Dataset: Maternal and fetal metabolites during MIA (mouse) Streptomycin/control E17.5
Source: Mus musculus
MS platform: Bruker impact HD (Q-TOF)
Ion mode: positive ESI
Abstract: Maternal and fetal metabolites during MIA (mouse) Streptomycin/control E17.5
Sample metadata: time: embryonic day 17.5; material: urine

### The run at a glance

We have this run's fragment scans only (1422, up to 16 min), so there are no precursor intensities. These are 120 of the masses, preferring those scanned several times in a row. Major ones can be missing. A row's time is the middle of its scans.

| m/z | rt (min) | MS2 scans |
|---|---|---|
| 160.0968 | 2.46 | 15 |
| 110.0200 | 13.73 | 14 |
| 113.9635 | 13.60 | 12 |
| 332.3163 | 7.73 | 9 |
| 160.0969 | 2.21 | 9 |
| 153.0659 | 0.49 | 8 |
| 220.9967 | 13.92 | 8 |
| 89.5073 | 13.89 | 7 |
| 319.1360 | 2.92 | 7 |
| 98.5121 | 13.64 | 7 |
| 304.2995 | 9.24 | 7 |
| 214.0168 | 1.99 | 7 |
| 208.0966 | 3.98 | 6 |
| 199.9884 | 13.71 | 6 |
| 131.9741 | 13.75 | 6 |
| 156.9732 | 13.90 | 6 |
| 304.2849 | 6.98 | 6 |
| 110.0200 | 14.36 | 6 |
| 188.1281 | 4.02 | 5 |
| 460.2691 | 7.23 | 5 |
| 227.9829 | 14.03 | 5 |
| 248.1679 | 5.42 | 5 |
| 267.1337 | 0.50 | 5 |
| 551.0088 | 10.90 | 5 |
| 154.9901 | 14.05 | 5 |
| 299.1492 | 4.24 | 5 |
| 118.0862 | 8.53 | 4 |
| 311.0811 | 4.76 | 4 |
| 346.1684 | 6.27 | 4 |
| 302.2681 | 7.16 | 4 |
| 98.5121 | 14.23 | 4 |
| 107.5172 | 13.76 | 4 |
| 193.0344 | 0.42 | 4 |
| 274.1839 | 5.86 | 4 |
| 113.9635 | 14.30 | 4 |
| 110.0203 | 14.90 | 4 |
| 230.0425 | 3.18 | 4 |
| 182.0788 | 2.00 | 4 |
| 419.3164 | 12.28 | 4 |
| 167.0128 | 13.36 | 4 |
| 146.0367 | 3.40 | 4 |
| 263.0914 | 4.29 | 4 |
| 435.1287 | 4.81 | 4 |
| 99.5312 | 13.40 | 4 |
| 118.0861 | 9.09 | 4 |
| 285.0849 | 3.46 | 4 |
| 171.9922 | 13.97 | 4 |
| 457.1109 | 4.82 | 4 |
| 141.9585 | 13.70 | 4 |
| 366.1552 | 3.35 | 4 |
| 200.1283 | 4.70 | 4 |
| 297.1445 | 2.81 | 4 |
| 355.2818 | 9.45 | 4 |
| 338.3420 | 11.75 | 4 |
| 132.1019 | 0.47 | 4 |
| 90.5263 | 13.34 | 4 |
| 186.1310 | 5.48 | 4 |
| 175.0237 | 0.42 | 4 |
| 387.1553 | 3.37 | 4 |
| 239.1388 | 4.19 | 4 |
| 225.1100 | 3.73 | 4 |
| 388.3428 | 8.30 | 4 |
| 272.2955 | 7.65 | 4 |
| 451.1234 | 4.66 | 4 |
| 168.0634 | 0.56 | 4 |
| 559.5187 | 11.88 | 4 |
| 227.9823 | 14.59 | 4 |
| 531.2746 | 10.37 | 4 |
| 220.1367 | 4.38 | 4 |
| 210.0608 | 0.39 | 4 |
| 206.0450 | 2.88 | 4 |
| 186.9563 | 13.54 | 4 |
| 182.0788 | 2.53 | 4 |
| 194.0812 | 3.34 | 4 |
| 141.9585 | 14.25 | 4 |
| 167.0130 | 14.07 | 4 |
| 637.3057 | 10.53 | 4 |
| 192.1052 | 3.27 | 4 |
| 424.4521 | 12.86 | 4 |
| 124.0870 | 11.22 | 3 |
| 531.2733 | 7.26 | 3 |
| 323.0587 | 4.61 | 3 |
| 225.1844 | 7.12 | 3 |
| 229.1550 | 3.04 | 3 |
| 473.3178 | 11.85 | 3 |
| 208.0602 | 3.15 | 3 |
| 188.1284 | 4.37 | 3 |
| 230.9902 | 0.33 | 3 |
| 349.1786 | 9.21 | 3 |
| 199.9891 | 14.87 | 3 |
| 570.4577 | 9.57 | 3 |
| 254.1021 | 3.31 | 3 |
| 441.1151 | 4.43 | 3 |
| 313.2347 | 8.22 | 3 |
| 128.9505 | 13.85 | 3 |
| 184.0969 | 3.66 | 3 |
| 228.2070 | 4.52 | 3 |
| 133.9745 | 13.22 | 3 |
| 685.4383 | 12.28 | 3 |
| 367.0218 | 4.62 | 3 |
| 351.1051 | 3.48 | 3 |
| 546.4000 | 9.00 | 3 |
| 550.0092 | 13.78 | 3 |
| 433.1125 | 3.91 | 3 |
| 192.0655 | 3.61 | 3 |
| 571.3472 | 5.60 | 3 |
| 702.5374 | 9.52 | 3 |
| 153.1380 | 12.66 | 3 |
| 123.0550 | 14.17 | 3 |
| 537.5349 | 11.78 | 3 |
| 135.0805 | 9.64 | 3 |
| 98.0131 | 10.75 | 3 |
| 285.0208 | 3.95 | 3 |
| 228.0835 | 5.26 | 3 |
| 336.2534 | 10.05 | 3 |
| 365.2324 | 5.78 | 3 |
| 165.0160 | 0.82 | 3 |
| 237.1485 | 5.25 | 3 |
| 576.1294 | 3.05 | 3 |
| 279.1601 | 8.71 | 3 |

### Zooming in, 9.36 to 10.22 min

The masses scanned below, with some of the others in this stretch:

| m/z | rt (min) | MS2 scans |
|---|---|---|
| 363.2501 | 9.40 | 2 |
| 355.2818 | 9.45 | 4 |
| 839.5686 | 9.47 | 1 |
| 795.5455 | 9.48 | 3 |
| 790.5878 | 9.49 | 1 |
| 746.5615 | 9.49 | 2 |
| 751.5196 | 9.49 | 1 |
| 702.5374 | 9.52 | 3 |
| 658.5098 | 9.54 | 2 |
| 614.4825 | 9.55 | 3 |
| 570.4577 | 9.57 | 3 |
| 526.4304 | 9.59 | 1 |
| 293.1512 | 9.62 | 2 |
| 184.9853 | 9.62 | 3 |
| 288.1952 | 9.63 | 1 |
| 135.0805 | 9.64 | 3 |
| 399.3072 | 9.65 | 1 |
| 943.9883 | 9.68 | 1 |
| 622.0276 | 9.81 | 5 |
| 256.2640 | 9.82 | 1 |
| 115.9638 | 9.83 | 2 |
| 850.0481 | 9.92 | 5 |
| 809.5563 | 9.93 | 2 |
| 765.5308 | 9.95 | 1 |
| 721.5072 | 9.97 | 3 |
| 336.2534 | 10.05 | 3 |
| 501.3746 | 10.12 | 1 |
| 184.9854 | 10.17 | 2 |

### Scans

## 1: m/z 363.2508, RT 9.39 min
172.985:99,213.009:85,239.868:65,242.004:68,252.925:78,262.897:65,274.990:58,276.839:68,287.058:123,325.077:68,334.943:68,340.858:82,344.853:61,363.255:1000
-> Tentative composition C22H35O4+. This scan alone may not settle the call.

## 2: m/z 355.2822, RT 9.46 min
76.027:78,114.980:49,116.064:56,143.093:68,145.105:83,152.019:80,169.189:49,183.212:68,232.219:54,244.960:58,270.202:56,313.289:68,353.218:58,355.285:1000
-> Tentative composition C21H39O4+. This scan alone may not settle the call.

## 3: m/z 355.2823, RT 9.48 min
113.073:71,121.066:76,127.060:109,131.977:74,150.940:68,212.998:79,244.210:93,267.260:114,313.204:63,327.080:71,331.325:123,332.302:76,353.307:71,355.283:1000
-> Tentative composition C21H39O4+. This scan alone may not settle the call.

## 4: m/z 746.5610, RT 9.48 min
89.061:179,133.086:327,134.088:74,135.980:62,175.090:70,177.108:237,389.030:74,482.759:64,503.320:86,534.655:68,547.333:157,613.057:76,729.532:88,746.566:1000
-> Tentative composition C37H80NO13+.

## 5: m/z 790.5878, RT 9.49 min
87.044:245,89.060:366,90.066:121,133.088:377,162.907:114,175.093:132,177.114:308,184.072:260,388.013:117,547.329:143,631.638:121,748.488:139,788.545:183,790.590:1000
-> Fragments with one fitting formula: 89.060 C4H9O2+, 87.044 C4H7O2+. Commonly read as 89.060 (polyethylene glycol unit), though other structures fit.

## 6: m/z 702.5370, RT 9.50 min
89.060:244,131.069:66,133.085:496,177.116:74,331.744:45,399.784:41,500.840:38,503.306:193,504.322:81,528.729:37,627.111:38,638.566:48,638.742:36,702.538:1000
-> Tentative composition C35H76NO12+. Class: Organooxygen compounds.
Annotated peaks: m/z 89.060 C4H9O2+; m/z 133.085 C6H13O3+; m/z 503.306 C22H47O12+; m/z 702.538 C35H76NO12+ precursor
Candidates for C35H72O12 [M+NH4]+, with the chance of each: CCCCCCCCCCCCCOCCOCCOCCOCCOCCOCCOCCOCCOCCOCCOCCO 0.15; CC(C)CCCCCCCCCCOCCOCCOCCOCCOCCOCCOCCOCCOCCOCCOCCO 0.04; something else 0.81

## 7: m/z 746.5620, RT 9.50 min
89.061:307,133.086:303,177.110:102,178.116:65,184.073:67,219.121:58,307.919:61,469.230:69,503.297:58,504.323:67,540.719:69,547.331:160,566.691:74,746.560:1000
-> Tentative composition C37H80NO13+.

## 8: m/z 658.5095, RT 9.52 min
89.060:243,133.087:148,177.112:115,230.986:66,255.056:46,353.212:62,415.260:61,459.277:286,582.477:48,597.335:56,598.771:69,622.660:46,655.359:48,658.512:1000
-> Fragments with one fitting formula: 89.060 C4H9O2+. Commonly read as 89.060 (polyethylene glycol unit), though other structures fit.

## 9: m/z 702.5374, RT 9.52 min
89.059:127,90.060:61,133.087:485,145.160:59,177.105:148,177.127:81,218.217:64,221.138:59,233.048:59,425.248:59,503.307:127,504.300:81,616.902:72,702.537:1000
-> Tentative composition C35H76NO12+.
Annotated peaks: m/z 89.059 C4H9O2+; m/z 133.087 C6H13O3+; m/z 145.160 C9H21O+; m/z 177.127 C12H17O+; m/z 221.138 C10H21O5+; m/z 503.307 C22H47O12+; m/z 504.300 C21H46NO12+; m/z 702.537 C35H76NO12+ precursor

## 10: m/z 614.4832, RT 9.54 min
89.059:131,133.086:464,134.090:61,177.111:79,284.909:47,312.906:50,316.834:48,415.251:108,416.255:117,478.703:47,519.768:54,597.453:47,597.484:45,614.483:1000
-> Tentative composition C31H68NO10+.
Annotated peaks: m/z 89.059 C4H9O2+; m/z 133.086 C6H13O3+; m/z 177.111 C8H17O4+; m/z 614.483 C31H68NO10+ precursor
Candidates for C31H64O10 [M+NH4]+, with the chance of each: CCCCCCCCCCCCCOCCOCCOCCOCCOCCOCCOCCOCCOCCO 0.19; something else 0.81

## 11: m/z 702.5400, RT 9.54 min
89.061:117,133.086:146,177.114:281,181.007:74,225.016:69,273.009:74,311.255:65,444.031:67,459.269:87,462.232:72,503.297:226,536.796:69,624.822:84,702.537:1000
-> Tentative composition C35H76NO12+. This spectrum alone may not be enough to confirm it.

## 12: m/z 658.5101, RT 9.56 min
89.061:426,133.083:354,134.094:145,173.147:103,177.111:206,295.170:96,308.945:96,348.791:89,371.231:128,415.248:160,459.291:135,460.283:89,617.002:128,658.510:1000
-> Tentative composition C33H72NO11+. This spectrum alone may not be enough to confirm it.

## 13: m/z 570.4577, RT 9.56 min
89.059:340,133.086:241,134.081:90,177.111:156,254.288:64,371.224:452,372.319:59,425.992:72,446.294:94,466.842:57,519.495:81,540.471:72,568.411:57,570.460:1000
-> Tentative composition C29H64NO9+.

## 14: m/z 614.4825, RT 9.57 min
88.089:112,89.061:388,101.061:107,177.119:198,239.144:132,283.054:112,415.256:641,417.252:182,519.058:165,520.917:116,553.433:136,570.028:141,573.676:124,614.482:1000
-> Fragments with one fitting formula: 89.061 C4H9O2+. Commonly read as 89.061 (polyethylene glycol unit), though other structures fit.

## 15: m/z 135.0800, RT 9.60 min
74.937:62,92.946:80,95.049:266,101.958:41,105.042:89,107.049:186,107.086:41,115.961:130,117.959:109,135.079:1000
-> Neutral losses: CO to 107.086, C2H4 to 107.049. Fragments with one fitting formula: 107.086 C8H11+.

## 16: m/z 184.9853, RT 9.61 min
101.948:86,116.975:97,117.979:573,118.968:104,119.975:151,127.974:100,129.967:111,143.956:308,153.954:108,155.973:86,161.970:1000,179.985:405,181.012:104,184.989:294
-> Reads as inorganic or metal-containing ion.

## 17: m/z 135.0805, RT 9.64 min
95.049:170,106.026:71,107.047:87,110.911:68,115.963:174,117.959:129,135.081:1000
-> Tentative composition C9H11O+.

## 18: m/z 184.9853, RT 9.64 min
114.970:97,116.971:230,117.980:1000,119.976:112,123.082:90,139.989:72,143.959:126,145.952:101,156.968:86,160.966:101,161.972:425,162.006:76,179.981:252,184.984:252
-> Reads as inorganic or metal-containing ion.

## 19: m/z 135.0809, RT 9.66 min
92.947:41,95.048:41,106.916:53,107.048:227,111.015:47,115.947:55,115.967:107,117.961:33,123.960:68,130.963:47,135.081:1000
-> Ion C9H11O+, likely [M+H]+ of C9H10O; structure open.

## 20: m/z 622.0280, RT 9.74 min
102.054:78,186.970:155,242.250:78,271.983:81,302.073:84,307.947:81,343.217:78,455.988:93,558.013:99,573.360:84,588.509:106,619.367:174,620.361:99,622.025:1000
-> Neutral losses: CH2O2 + H2O to 558.013. Fragments with one fitting formula: 102.054 C4H8NO2+.

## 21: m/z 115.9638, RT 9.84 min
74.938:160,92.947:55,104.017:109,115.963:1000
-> Reads as inorganic or metal-containing ion. This scan alone may not settle the call.

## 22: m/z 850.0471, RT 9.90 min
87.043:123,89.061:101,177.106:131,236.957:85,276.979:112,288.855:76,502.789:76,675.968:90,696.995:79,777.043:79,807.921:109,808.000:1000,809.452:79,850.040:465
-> Neutral losses: C3H6 to 808.000. Fragments with one fitting formula: 89.061 C4H9O2+, 87.043 C4H7O2+.

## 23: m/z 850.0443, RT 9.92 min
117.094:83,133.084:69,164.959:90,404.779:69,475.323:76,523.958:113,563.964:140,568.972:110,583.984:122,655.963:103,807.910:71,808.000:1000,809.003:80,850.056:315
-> Neutral losses: C3H6 to 808.000.

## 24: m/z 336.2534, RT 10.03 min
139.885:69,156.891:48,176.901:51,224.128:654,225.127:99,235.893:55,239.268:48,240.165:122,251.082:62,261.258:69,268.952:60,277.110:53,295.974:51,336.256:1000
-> Tentative composition C20H34NO3+.
Annotated peaks: m/z 224.128 C12H18NO3+; m/z 261.258 C19H33+ (loss of CHNO3); m/z 336.256 C20H34NO3+ precursor

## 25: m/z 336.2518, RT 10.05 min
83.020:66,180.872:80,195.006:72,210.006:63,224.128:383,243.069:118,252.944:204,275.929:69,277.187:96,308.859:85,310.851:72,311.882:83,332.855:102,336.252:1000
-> Tentative composition C20H34NO3+. This scan alone may not settle the call.

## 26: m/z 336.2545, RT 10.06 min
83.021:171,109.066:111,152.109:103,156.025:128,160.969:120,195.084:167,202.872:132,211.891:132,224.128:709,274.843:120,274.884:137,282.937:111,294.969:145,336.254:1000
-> Tentative composition C20H34NO3+.

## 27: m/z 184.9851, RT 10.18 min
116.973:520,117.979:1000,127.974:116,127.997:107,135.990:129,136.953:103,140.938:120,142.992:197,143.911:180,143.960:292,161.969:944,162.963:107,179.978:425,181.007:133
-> Reads as inorganic or metal-containing ion.

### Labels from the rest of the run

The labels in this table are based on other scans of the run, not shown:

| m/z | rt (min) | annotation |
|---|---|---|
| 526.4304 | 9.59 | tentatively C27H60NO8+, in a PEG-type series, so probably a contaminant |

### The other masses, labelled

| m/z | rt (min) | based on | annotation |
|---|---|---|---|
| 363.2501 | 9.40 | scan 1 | tentatively C22H35O4+ |
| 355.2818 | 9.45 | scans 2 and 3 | tentatively C21H39O4+ |
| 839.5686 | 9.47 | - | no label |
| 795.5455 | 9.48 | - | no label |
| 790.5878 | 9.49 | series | likely a PEG-type polymer or detergent, one of a series with steps of C2H4O |
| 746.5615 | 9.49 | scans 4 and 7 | tentatively C37H80NO13+, in a PEG-type series, so probably a contaminant |
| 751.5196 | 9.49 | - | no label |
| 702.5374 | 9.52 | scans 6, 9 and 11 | tentatively C35H76NO12+, in a PEG-type series, so probably a contaminant |
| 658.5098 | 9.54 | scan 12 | tentatively C33H72NO11+, in a PEG-type series, so probably a contaminant |
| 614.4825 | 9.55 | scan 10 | tentatively C31H68NO10+, in a PEG-type series, so probably a contaminant |
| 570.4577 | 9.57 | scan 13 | tentatively C29H64NO9+, in a PEG-type series, so probably a contaminant |
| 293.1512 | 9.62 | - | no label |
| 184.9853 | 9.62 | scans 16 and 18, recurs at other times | probably an inorganic or metal-containing ion (perhaps background, or a peak's tail) |
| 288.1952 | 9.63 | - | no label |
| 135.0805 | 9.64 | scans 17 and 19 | probably C9H10O [M+H]+ |
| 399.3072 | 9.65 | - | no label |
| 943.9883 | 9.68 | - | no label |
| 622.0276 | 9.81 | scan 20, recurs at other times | no label (perhaps background, or a peak's tail) |
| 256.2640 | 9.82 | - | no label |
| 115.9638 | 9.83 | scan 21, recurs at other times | probably an inorganic or metal-containing ion (perhaps background, or a peak's tail) |
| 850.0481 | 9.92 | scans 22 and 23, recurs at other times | no label (perhaps background, or a peak's tail) |
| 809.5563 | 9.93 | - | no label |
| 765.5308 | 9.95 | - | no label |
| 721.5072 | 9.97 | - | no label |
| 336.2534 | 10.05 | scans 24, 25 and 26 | tentatively C20H34NO3+ |
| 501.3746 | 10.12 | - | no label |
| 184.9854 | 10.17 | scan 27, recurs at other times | probably an inorganic or metal-containing ion (perhaps background, or a peak's tail) |